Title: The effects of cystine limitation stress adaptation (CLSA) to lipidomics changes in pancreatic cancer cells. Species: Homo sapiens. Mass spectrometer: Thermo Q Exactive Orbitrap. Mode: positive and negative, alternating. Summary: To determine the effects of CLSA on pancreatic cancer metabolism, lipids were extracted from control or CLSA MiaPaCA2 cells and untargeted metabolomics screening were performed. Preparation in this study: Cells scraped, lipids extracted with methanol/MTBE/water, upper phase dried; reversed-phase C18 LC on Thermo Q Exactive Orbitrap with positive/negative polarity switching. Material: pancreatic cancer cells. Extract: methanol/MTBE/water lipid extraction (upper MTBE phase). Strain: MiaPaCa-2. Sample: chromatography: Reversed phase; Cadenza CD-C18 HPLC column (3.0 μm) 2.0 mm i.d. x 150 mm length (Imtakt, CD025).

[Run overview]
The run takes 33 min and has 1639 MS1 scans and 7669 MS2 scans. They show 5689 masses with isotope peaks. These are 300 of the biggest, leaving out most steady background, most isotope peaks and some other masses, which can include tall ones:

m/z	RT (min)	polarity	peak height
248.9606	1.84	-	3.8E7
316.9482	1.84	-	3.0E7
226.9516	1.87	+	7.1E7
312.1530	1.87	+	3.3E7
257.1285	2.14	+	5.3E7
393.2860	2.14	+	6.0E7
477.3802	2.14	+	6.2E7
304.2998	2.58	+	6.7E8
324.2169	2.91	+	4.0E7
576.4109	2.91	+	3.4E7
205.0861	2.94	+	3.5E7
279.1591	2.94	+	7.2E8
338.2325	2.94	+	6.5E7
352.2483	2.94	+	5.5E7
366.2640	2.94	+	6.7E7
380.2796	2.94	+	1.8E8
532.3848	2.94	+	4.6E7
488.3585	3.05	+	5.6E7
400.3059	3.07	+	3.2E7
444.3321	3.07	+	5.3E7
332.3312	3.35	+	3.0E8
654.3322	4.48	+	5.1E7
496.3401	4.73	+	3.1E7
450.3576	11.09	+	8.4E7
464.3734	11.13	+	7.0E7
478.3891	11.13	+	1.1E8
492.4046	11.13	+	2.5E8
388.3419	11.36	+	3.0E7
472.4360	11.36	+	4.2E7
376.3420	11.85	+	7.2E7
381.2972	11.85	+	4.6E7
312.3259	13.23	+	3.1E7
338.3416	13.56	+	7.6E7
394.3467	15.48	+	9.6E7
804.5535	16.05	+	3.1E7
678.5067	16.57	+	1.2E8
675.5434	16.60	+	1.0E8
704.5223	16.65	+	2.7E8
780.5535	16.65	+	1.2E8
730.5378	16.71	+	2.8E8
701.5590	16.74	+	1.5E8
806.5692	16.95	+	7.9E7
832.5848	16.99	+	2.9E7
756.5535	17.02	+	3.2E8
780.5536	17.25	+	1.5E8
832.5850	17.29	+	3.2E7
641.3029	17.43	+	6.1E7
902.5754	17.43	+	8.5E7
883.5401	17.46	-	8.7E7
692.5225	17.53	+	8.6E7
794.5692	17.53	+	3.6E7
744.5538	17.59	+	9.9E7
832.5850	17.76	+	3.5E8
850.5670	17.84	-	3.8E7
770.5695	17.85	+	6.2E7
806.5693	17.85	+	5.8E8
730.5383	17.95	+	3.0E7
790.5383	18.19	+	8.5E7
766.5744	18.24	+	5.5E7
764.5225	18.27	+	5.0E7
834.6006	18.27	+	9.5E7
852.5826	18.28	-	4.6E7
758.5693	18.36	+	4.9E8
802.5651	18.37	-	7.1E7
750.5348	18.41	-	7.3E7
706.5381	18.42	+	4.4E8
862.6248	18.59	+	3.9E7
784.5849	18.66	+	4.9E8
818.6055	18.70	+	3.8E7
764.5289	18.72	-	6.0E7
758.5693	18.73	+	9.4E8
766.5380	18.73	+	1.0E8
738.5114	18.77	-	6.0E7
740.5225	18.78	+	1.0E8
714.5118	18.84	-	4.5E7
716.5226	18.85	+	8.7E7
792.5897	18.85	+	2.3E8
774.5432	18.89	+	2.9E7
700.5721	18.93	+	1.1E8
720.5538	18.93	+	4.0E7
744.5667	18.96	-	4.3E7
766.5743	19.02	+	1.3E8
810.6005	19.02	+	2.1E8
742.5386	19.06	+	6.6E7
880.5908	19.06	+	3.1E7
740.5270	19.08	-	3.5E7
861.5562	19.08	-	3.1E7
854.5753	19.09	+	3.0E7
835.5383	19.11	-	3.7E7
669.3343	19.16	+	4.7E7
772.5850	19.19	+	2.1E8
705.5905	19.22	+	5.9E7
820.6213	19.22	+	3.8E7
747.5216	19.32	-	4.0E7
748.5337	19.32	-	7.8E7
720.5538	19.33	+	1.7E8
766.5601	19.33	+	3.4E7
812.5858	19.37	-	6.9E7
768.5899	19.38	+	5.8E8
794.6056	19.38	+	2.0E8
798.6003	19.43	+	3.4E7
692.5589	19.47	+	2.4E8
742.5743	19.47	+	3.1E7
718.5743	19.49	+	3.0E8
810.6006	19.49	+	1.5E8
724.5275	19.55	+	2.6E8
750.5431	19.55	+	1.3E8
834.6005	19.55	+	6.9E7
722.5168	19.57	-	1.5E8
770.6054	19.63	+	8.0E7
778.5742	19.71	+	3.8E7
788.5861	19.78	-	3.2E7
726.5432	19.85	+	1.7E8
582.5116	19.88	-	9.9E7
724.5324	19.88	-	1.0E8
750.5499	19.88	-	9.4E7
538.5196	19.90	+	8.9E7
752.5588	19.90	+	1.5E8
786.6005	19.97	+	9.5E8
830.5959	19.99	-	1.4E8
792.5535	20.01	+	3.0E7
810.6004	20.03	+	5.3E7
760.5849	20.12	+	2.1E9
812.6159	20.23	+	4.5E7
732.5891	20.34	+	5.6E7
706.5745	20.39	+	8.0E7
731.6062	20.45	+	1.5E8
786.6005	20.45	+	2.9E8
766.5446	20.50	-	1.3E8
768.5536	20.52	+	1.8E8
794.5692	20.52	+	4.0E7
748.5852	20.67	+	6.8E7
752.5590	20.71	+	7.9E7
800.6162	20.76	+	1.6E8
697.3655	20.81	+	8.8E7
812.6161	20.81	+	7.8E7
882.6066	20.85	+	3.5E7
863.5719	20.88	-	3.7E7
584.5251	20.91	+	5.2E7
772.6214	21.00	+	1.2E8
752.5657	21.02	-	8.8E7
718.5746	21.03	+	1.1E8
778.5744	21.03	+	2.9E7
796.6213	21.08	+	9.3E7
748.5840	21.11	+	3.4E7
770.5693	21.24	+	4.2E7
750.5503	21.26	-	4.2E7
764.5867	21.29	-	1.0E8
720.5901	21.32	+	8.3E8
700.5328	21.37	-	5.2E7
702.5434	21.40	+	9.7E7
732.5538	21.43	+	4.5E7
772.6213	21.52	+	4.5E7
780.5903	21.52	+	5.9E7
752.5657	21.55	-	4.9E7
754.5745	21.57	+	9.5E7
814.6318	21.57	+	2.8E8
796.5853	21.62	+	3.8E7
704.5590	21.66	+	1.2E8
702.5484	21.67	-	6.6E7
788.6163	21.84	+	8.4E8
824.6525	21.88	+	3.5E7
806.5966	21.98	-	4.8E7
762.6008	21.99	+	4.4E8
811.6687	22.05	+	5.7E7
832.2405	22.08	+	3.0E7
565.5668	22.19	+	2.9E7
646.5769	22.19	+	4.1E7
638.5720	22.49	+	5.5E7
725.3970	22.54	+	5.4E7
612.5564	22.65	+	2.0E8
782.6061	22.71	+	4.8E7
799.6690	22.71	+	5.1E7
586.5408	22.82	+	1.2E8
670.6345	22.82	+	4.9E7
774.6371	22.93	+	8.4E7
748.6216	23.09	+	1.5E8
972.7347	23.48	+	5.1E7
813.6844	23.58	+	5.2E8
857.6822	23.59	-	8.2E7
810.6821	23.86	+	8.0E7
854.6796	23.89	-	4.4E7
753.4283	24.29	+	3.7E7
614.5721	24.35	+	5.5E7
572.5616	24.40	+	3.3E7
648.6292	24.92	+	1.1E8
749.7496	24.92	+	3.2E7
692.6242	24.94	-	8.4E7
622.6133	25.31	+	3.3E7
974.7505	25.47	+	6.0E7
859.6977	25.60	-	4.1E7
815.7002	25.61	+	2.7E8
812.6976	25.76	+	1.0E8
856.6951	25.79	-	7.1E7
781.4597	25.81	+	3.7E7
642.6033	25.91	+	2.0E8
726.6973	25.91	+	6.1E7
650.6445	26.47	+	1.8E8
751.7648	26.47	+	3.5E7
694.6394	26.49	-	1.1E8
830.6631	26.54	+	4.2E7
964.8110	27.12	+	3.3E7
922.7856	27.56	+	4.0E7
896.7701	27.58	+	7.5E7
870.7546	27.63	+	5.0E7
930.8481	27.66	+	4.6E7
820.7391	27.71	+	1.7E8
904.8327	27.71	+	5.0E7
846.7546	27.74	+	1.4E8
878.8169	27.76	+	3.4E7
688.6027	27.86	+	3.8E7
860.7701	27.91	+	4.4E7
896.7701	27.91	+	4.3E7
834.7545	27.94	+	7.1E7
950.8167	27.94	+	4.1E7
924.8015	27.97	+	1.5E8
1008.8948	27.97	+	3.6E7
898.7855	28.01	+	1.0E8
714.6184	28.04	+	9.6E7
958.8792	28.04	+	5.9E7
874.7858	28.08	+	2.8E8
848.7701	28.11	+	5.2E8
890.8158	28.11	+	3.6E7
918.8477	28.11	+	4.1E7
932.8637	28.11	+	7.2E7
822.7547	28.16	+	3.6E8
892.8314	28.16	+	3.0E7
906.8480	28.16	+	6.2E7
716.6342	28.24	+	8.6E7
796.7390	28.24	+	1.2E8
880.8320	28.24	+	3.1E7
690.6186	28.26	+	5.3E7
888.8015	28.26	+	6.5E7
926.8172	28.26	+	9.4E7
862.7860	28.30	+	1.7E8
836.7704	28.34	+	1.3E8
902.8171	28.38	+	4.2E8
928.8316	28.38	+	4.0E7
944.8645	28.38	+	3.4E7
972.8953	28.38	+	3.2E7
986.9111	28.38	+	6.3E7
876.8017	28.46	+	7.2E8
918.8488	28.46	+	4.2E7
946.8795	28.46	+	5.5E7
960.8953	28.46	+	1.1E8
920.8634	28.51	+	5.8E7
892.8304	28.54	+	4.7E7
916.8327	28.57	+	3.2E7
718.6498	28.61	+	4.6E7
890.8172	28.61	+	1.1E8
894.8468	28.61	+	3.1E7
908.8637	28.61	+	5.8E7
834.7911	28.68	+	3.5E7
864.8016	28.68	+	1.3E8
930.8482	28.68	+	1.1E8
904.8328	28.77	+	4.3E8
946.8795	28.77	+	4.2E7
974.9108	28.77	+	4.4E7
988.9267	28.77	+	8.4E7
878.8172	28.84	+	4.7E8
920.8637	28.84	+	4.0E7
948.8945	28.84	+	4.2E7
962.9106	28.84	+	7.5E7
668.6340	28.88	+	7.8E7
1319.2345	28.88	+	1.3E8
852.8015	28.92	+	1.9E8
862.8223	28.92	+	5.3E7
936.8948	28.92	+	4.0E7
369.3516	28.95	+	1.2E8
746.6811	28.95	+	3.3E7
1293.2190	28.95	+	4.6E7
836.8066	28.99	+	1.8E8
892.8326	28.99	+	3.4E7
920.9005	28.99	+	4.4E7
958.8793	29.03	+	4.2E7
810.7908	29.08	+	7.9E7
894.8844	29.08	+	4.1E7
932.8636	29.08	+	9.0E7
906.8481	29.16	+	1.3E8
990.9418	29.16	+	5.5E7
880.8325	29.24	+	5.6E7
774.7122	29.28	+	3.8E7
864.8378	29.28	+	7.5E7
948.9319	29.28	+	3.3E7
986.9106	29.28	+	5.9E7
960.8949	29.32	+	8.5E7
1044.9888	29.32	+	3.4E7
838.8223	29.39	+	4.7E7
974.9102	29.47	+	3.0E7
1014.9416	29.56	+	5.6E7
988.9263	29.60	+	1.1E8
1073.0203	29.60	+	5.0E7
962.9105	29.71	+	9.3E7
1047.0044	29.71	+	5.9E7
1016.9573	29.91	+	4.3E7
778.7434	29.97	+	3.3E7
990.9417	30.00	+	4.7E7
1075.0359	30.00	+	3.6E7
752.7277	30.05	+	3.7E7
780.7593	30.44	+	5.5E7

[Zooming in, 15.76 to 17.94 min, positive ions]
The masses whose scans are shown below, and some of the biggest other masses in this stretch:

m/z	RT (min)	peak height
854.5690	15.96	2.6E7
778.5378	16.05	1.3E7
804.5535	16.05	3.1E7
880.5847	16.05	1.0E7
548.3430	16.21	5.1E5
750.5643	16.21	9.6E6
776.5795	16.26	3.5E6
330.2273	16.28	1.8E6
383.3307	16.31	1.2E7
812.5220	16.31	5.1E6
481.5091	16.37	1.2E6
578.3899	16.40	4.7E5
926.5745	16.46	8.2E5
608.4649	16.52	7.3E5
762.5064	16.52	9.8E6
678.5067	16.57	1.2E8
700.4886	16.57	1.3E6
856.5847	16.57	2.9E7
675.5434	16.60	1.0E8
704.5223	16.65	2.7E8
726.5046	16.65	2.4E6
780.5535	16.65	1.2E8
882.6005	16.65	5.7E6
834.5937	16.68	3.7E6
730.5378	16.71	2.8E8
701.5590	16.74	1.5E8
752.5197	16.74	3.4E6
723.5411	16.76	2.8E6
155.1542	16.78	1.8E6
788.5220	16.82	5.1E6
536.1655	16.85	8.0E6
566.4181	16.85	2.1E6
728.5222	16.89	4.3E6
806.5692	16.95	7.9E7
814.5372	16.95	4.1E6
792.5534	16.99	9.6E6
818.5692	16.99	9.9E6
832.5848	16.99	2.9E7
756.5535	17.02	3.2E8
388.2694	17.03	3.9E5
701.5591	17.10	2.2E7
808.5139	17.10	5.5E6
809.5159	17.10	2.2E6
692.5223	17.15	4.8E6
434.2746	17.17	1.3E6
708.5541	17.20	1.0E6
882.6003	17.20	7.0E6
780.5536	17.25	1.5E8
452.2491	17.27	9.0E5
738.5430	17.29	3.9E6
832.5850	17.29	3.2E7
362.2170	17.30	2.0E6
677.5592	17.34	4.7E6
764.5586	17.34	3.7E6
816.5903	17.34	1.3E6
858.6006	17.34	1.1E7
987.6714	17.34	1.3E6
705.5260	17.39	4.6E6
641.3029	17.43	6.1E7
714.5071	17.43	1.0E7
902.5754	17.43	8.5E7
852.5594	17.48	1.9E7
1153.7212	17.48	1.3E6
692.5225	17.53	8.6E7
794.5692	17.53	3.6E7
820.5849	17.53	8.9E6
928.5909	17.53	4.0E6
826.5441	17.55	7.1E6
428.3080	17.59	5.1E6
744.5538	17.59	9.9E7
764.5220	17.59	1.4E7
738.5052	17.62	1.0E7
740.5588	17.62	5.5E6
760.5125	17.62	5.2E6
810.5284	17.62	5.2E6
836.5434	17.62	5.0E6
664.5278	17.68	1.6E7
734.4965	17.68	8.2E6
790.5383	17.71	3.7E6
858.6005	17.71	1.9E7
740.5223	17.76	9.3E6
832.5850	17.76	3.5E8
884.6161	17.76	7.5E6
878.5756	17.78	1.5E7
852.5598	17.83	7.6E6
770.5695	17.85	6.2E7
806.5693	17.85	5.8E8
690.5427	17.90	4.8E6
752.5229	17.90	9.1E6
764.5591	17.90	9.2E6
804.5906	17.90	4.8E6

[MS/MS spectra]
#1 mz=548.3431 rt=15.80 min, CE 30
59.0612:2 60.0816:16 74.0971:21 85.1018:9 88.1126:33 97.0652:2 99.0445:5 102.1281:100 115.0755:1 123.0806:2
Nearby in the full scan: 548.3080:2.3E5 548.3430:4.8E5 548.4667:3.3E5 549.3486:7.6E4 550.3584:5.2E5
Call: Formula candidates: C27H50NO10+, score 0.89. Under C27H50NO10+: peaks explained: 99.0445 C5H7O2+, 85.1018 C6H13+. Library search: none. The spectrum may be mixed.

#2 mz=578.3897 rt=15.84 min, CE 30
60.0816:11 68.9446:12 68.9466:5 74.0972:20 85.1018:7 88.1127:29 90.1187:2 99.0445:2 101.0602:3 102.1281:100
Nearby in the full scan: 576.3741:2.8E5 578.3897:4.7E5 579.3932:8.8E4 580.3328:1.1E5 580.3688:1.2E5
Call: Small ions: 102.1281 C6H16N+, 88.1127 C5H14N+, 85.1018 C6H13+, 74.0972 C4H12N+, 60.0816 C3H10N+. Formula candidates: C29H56NO10+, score 0.58. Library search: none.

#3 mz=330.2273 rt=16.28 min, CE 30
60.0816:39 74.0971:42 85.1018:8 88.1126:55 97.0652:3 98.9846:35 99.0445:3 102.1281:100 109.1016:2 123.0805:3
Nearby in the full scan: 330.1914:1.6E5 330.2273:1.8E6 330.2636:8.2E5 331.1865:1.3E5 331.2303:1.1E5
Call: Ion formula probably C17H32NO5+. Another ion of the same compound would help confirm this. (p = 0.81).
Assigned peaks:
m/z 60.0816 C3H10N+
m/z 74.0971 C4H12N+
m/z 85.1018 C6H13+
m/z 88.1126 C5H14N+
m/z 102.1281 C6H16N+

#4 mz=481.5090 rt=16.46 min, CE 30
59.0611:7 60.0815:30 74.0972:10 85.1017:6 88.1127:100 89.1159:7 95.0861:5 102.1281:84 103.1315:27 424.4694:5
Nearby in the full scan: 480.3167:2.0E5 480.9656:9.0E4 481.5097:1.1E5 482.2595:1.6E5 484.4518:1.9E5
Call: Formula candidates: C31H65N2O+, score 0.79. If right, neutral C31H64N2O, [M+H]+. Under C31H65N2O+: assigned ions: 102.1281 C6H16N+, 95.0861 C7H11+, 88.1127 C5H14N+, 85.1017 C6H13+, 74.0972 C4H12N+, 60.0815 C3H10N+, 59.0611 C2H7N2+. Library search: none. The spectrum may be mixed.

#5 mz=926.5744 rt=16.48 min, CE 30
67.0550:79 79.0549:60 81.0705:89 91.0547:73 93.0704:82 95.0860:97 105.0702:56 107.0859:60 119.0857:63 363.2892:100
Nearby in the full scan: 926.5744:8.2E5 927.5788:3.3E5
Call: Small ions: 119.0857 C9H11+, 107.0859 C8H11+, 105.0702 C8H9+, 95.0860 C7H11+, 93.0704 C7H9+, 91.0547 C7H7+, 81.0705 C6H9+, 79.0549 C6H7+, 67.0550 C5H7+. Often a marker: 91.0547 (benzyl or tropylium); isomers are possible. No formula scored well. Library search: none.

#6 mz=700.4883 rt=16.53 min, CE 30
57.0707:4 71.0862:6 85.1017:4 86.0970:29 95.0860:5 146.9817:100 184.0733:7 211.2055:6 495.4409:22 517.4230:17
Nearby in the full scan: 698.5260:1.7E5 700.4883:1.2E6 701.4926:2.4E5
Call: Lipid PC 28:0 (C36H72NO8P, [M+Na]+); chains and positions are not fixed. (p = 0.94).
Assigned peaks:
m/z 57.0707 C4H9+
m/z 71.0862 C5H11+
m/z 86.0970 C5H12N+
m/z 95.0860 C7H11+
m/z 146.9817 C2H5NaO4P+
m/z 211.2055 C14H27O+

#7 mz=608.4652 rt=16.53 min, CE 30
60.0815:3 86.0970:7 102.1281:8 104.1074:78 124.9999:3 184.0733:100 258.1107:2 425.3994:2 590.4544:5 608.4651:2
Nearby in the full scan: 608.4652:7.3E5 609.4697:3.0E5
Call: Lipid: LPC 24:0 (C32H66NO7P, [M+H]+). Branching and the place of the chain on the backbone are not determined.
Assigned peaks:
m/z 86.0970 C5H12N+
m/z 102.1281 C6H16N+
m/z 104.1074 C5H14NO+
m/z 184.0733 C5H15NO4P+
m/z 590.4544 C32H65NO6P+ loss of H2O
m/z 608.4651 precursor

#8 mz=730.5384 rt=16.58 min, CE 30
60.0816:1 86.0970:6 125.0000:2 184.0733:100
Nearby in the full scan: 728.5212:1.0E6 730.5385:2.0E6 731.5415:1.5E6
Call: Composition C40H77NO8P+; not identified further. (p = 1.00). Class: Glycerophospholipids.
Assigned peaks:
m/z 86.0970 C5H12N+
m/z 184.0733 C5H15NO4P+

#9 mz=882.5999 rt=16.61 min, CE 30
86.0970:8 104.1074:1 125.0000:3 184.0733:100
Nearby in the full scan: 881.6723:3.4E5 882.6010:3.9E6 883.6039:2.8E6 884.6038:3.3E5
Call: Ion C52H85NO8P+, likely [M+H]+ of C52H84NO8P; structure open. (p = 0.96). Class: Glycerophospholipids.
Assigned peaks:
m/z 86.0970 C5H12N+
m/z 184.0733 C5H15NO4P+

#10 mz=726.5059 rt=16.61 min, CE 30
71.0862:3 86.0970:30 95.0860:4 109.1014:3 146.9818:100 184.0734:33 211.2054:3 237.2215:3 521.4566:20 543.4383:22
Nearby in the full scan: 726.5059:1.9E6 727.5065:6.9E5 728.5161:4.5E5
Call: Lipid PC 30:1 (C38H74NO8P, [M+Na]+); chains and positions are not fixed. (p = 0.92).
Assigned peaks:
m/z 86.0970 C5H12N+
m/z 146.9818 C2H5NaO4P+
m/z 543.4383 C33H60NaO4+

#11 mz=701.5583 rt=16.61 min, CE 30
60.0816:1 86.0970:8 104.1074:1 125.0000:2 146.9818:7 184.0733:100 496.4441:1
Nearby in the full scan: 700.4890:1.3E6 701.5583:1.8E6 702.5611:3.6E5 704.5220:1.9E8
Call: Lipid SM 34:2;O2 (C39H77N2O6P, [M+H]+); chains and positions are not fixed. (p = 0.96).
Assigned peaks:
m/z 86.0970 C5H12N+
m/z 184.0733 C5H15NO4P+

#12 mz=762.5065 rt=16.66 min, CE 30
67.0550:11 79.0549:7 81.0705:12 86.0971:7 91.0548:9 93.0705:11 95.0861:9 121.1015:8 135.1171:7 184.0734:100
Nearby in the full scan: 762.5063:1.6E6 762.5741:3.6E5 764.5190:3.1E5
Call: Composition C43H73NO8P+; not identified further. (p = 0.99). Class: Glycerophospholipids.
Assigned peaks:
m/z 67.0550 C5H7+
m/z 79.0549 C6H7+
m/z 81.0705 C6H9+
m/z 86.0971 C5H12N+
m/z 91.0548 C7H7+
m/z 93.0705 C7H9+
m/z 95.0861 C7H11+
m/z 121.1015 C9H13+
m/z 135.1171 C10H15+
m/z 184.0734 C5H15NO4P+

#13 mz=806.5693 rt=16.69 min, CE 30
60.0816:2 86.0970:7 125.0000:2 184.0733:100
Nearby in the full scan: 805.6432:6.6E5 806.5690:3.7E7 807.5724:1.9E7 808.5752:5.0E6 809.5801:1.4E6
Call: Lipid PC 38:6 (C46H80NO8P, [M+H]+); chains and positions are not fixed. (p = 0.97).
Assigned peaks:
m/z 86.0970 C5H12N+
m/z 184.0733 C5H15NO4P+

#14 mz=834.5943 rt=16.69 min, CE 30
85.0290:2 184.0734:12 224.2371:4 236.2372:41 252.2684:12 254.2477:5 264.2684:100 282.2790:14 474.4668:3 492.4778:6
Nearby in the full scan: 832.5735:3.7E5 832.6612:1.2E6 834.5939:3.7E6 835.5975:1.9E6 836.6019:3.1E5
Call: Ion C44H84NO13+, likely [M+H]+ of C44H83NO13; structure open. (p = 0.96). Class: Sphingolipids.
Assigned peaks:
m/z 224.2371 C15H30N+
m/z 236.2372 C16H30N+
m/z 252.2684 C17H34N+
m/z 254.2477 C16H32NO+
m/z 264.2684 C18H34N+
m/z 282.2790 C18H36NO+
m/z 492.4778 C32H62NO2+

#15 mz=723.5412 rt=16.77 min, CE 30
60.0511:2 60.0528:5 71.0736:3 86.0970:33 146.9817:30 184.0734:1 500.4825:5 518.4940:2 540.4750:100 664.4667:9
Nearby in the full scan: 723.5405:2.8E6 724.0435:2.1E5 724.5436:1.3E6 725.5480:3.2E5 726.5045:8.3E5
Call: Elutes with scan 11, and the two masses fit one molecule, C39H77N2O6P, as [M+H]+ there and [M+Na]+ here. Lipid SM 34:2;O2 (C39H77N2O6P, [M+Na]+); chains and positions are not fixed. (p = 0.98).
Assigned peaks:
m/z 86.0970 C5H12N+
m/z 146.9817 C2H5NaO4P+
m/z 540.4750 C34H63NNaO2+
m/z 664.4667 C36H68NNaO6P+ loss of C3H9N

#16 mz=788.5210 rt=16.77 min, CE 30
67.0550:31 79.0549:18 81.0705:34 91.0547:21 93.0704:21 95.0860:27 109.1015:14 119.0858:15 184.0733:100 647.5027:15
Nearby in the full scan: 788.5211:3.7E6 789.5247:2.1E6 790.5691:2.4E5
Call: Composition C45H75NO8P+; not identified further. (p = 0.99). Class: Glycerophospholipids.
Assigned peaks:
m/z 67.0550 C5H7+
m/z 79.0549 C6H7+
m/z 81.0705 C6H9+
m/z 91.0547 C7H7+
m/z 93.0704 C7H9+
m/z 95.0860 C7H11+
m/z 109.1015 C8H13+
m/z 119.0858 C9H11+
m/z 184.0733 C5H15NO4P+

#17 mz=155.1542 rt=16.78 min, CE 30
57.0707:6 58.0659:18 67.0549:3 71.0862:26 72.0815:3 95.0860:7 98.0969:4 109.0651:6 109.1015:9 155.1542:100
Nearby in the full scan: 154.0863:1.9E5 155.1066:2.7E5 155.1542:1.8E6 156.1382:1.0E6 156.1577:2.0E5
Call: Composition C9H19N2+; not identified further. (p = 0.99).
Assigned peaks:
m/z 57.0707 C4H9+ loss of C5H10N2
m/z 58.0659 C3H8N+ loss of C6H11N
m/z 67.0549 C5H7+ loss of C4H12N2
m/z 71.0862 C5H11+ loss of C4H8N2
m/z 72.0815 C4H10N+ loss of C5H9N
m/z 95.0860 C7H11+ loss of C2H8N2
m/z 98.0969 C6H12N+ loss of C3H7N
m/z 109.1015 C8H13+ loss of CH6N2
m/z 155.1542 precursor

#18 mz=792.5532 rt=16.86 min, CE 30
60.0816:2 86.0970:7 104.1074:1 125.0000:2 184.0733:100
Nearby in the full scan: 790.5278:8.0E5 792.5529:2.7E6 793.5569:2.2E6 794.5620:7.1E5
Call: Composition C45H79NO8P+; not identified further. (p = 0.99). Class: Glycerophospholipids.
Assigned peaks:
m/z 86.0970 C5H12N+
m/z 184.0733 C5H15NO4P+

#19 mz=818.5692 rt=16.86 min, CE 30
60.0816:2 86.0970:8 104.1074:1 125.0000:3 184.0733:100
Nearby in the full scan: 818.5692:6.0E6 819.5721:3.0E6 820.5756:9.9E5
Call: Composition C47H81NO8P+; not identified further. (p = 0.94). Class: Glycerophospholipids.
Assigned peaks:
m/z 86.0970 C5H12N+
m/z 184.0733 C5H15NO4P+

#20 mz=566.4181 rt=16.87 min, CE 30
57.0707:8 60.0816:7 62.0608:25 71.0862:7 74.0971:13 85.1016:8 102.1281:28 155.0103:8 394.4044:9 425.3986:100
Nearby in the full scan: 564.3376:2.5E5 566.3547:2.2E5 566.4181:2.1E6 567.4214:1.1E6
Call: LPE 24:0, C29H60NO7P, [M+H]+; lysophosphatidylethanolamine by its class-specific fragments.
Assigned peaks:
m/z 57.0707 C4H9+
m/z 62.0608 C2H8NO+
m/z 71.0862 C5H11+
m/z 74.0971 C4H12N+
m/z 85.1016 C6H13+
m/z 102.1281 C6H16N+
m/z 155.0103 C3H8O5P+
m/z 394.4044 C26H52NO+
m/z 425.3986 C27H53O3+

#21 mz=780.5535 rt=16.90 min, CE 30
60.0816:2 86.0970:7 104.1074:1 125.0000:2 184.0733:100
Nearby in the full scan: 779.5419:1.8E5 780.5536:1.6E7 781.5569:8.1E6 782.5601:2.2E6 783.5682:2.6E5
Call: Level 3: PC 36:5 | C44H78NO8P | [M+H]+. Sum composition; the individual chains are not resolved.
Assigned peaks:
m/z 86.0970 C5H12N+
m/z 184.0733 C5H15NO4P+

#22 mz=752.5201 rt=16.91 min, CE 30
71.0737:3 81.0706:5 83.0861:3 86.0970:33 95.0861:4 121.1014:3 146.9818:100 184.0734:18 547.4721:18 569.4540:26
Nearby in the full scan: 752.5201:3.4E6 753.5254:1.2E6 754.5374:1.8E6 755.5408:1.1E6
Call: Composition C40H76NNaO8P+; not identified further. (p = 0.93). Class: Glycerophospholipids.
Assigned peaks:
m/z 81.0706 C6H9+
m/z 86.0970 C5H12N+
m/z 95.0861 C7H11+
m/z 146.9818 C2H5NaO4P+

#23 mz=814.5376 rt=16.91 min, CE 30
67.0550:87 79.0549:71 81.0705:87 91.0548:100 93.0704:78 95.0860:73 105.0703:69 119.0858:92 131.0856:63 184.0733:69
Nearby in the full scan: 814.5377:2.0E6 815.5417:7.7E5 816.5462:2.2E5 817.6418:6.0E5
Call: Composition C45H78NNaO8P+; not identified further. (p = 0.97). Class: Glycerophospholipids. Another ion of the same compound would help confirm this.
Assigned peaks:
m/z 67.0550 C5H7+
m/z 79.0549 C6H7+
m/z 81.0705 C6H9+
m/z 91.0548 C7H7+
m/z 93.0704 C7H9+
m/z 95.0860 C7H11+
m/z 105.0703 C8H9+
m/z 119.0858 C9H11+
m/z 131.0856 C10H11+

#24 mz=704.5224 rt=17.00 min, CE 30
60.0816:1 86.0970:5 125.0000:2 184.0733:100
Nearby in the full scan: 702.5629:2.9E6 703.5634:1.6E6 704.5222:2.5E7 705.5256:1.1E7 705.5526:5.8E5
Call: This mass peaks at the same time as that of scan 10, and the two masses fit one molecule, C38H74NO8P, as [M+Na]+ there and [M+H]+ here. Lipid PC 30:1 (C38H74NO8P, [M+H]+); chains and positions are not fixed. (p = 0.99).
Assigned peaks:
m/z 86.0970 C5H12N+
m/z 184.0733 C5H15NO4P+

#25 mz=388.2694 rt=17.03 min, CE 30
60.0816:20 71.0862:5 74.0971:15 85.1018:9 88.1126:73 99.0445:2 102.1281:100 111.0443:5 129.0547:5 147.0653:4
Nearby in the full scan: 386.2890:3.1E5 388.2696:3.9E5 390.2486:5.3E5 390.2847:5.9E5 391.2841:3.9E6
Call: Ion formula probably C20H38NO6+. (p = 0.81).
Assigned peaks:
m/z 71.0862 C5H11+
m/z 85.1018 C6H13+
m/z 111.0443 C6H7O2+
m/z 129.0547 C6H9O3+

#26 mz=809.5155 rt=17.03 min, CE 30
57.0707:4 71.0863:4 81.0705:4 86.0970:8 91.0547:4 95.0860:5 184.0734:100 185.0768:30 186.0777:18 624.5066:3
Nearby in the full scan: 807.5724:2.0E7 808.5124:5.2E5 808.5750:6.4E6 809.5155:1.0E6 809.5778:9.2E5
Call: Probably PS 38:6, C44H74NO10P, as [M+H]+. The selected precursor is its M+1 isotope peak. (p = 0.81)

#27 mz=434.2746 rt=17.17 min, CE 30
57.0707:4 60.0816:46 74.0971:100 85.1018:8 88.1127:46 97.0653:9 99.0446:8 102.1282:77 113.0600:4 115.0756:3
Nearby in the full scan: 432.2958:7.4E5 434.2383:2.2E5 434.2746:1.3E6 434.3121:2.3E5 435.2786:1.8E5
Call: Formula candidates: C21H40NO8+, score 0.85. Under C21H40NO8+: fragment formulas: 113.0600 C6H9O2+, 99.0446 C5H7O2+, 97.0653 C6H9O+, 85.1018 C6H13+. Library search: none.

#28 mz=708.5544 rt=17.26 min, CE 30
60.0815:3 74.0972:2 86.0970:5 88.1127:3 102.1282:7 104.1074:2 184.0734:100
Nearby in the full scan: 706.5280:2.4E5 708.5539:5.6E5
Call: Formula candidates: C38H79NO8P+, score 0.63; C45H74NO5+, score 0.10. If right, neutral C38H78NO8P, [M+H]+. Under C38H79NO8P+: assigned product ions: 184.0734 C5H15NO4P+, 102.1282 C6H16N+, 86.0970 C5H12N+. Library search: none.

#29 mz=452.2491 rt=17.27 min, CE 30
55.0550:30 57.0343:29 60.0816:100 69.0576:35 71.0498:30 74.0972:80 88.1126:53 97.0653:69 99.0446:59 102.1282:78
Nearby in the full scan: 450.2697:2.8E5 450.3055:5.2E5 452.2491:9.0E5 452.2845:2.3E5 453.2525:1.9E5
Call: Formula candidates: C20H38NO10+, score 0.88. Under C20H38NO10+: fragments: 99.0446 C5H7O2+, 97.0653 C6H9O+, 71.0498 C4H7O+, 57.0343 C3H5O+, 55.0550 C4H7+. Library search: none.

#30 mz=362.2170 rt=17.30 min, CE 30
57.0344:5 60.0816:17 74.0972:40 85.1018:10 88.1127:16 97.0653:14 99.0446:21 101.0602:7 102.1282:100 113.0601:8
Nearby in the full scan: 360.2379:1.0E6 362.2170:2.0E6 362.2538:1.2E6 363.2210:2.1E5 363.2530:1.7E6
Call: Ion formula probably C17H32NO7+. (p = 0.88).
Assigned peaks:
m/z 57.0344 C3H5O+
m/z 85.1018 C6H13+
m/z 97.0653 C6H9O+
m/z 99.0446 C5H7O2+
m/z 101.0602 C5H9O2+
m/z 113.0601 C6H9O2+

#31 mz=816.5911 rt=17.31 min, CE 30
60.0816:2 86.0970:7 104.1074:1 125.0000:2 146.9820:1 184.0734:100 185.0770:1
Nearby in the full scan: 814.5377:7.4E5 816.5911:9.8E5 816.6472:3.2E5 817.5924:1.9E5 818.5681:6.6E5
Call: Ion formula probably C46H84NNaO7P+. (p = 0.57). Class: Glycerophospholipids.
Assigned peaks:
m/z 86.0970 C5H12N+

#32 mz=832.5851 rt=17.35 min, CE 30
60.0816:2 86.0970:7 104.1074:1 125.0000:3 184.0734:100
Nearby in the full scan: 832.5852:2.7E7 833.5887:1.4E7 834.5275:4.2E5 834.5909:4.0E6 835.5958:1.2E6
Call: Ion formula probably C46H84NNaO8P+. (p = 0.85). Class: Glycerophospholipids. Another ion of the same compound would help confirm this.
Assigned peaks:
m/z 86.0970 C5H12N+

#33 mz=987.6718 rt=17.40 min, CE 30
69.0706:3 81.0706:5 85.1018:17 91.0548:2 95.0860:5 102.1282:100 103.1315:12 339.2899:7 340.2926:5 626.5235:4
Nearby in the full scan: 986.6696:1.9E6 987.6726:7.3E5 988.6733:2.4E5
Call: Small ions: 102.1282 C6H16N+, 85.1018 C6H13+. No formula scored well. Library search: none.

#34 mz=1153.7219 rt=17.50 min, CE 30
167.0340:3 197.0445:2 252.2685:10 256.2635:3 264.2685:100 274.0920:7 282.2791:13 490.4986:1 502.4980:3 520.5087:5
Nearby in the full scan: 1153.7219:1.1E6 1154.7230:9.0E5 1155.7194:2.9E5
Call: Tentatively GM3 d18:1/16:0, CCCCCCCCCCCCCC=CC(O)C(COC1OC(CO)C(OC2OC(CO)C(O)C(OC3(C(=O)O)CC(O)C(NC(C)=O)C(C(O)C(O)CO)O3)C2O)C(O)C1O)NC(=O)CCCCCCCCCCCCCCC or a related isomer (C57H104N2O21, [M+H]+). (p = 0.65). Class: Sphingolipids.
Assigned peaks:
m/z 252.2685 C17H34N+
m/z 264.2685 C18H34N+
m/z 274.0920 C11H16NO7+
m/z 282.2791 C18H36NO+

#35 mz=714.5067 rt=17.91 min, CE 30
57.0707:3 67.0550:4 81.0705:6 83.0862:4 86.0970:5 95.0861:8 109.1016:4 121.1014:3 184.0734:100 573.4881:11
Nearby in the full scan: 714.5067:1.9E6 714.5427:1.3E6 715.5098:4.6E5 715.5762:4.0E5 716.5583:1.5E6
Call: Composition C39H73NO8P+; not identified further. (p = 0.99). Class: Glycerophospholipids.
Assigned peaks:
m/z 81.0705 C6H9+
m/z 86.0970 C5H12N+
m/z 95.0861 C7H11+
m/z 184.0734 C5H15NO4P+
m/z 573.4881 C37H65O4+

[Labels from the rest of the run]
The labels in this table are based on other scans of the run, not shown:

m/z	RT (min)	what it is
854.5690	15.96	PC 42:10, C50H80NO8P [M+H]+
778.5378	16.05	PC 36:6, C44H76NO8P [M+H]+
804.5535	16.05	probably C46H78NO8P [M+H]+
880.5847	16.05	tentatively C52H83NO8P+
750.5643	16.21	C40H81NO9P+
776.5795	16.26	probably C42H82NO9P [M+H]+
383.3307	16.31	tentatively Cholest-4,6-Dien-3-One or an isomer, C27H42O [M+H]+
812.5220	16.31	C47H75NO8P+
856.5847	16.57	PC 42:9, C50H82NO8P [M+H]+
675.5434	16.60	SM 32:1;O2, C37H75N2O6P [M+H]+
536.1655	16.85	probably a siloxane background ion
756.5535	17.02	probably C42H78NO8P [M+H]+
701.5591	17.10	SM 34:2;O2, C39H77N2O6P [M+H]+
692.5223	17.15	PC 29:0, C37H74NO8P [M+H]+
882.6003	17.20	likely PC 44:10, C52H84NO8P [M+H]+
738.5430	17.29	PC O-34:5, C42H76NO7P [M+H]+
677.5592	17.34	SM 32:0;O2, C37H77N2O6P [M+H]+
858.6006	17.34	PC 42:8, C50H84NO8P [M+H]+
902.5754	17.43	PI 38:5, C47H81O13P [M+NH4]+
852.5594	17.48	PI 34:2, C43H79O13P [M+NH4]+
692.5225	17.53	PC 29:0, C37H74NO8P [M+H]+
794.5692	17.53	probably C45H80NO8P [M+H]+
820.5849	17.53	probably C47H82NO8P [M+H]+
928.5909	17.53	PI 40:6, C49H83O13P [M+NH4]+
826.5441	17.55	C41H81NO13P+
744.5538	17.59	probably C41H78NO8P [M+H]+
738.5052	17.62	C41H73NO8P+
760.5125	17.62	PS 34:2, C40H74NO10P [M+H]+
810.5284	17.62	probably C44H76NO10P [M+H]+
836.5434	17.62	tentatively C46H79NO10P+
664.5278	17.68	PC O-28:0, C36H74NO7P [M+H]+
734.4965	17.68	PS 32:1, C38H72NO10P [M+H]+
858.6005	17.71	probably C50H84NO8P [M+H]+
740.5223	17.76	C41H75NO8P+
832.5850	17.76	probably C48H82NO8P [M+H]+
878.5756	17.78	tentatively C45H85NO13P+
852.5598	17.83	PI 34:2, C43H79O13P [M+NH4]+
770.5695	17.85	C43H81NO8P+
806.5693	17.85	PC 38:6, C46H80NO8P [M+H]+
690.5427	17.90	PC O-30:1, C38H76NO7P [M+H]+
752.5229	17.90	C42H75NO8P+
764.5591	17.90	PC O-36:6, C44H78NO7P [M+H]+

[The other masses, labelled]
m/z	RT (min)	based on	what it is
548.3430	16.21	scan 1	unlabelled
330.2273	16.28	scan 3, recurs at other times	tentatively C17H32NO5+ (perhaps background, or a peak's tail)
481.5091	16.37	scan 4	unlabelled
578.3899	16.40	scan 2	unlabelled
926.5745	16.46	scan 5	unlabelled
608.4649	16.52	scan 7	LPC 24:0, C32H66NO7P [M+H]+
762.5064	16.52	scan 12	C43H73NO8P+
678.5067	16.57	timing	probably [M+H]+ of the molecule that gives 700.4886 (PC 28:0)
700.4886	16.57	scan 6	PC 28:0, C36H72NO8P [M+Na]+
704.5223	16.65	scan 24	PC 30:1, C38H74NO8P [M+H]+
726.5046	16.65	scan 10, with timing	probably [M+Na]+ of the molecule that gives 704.5223 (PC 30:1)
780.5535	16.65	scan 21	PC 36:5, C44H78NO8P [M+H]+
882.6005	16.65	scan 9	probably C52H84NO8P [M+H]+
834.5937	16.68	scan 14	probably C44H83NO13 [M+H]+
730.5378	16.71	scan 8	C40H77NO8P+
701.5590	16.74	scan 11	SM 34:2;O2, C39H77N2O6P [M+H]+
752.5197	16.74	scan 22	C40H76NNaO8P+
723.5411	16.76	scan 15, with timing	probably [M+Na]+ of the molecule that gives 701.5590 (SM 34:2;O2)
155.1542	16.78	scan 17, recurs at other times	C9H19N2+ (perhaps background, or a peak's tail)
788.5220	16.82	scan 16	C45H75NO8P+
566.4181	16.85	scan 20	LPE 24:0, C29H60NO7P [M+H]+
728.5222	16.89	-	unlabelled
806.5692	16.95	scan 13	PC 38:6, C46H80NO8P [M+H]+
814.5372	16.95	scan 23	probably C45H78NNaO8P+
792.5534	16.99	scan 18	C45H79NO8P+
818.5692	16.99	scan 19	C47H81NO8P+
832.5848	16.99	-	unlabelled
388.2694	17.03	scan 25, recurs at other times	tentatively C20H38NO6+ (perhaps background, or a peak's tail)
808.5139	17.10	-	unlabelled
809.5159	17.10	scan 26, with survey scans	probably an isotope peak of 808.5139
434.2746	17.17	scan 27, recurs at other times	unlabelled (perhaps background, or a peak's tail)
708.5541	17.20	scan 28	unlabelled
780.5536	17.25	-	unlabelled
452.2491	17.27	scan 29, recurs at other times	unlabelled (perhaps background, or a peak's tail)
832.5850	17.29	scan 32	tentatively C46H84NNaO8P+
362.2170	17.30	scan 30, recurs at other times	tentatively C17H32NO7+ (perhaps background, or a peak's tail)
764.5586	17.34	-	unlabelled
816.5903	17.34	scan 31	tentatively C46H84NNaO7P+
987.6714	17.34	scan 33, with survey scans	probably an isotope peak of 986.6687
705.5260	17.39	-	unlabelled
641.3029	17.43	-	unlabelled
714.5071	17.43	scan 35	C39H73NO8P+
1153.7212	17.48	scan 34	tentatively GM3 d18:1/16:0 or an isomer, C57H104N2O21 [M+H]+
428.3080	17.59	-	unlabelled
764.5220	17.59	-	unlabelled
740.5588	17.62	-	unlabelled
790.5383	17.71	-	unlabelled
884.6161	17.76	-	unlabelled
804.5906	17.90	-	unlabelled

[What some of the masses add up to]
- At 16.57 min, 2 masses probably come from one molecule, PC 28:0 (C36H72NO8P): 700.4886 [M+Na]+ and 678.5067 [M+H]+.
- At 16.65 min, 2 masses probably come from one molecule, PC 30:1 (C38H74NO8P): 704.5223 [M+H]+ and 726.5046 [M+Na]+.
- At 16.74 min, 2 masses probably come from one molecule, SM 34:2;O2 (C39H77N2O6P): 701.5590 [M+H]+ and 723.5411 [M+Na]+.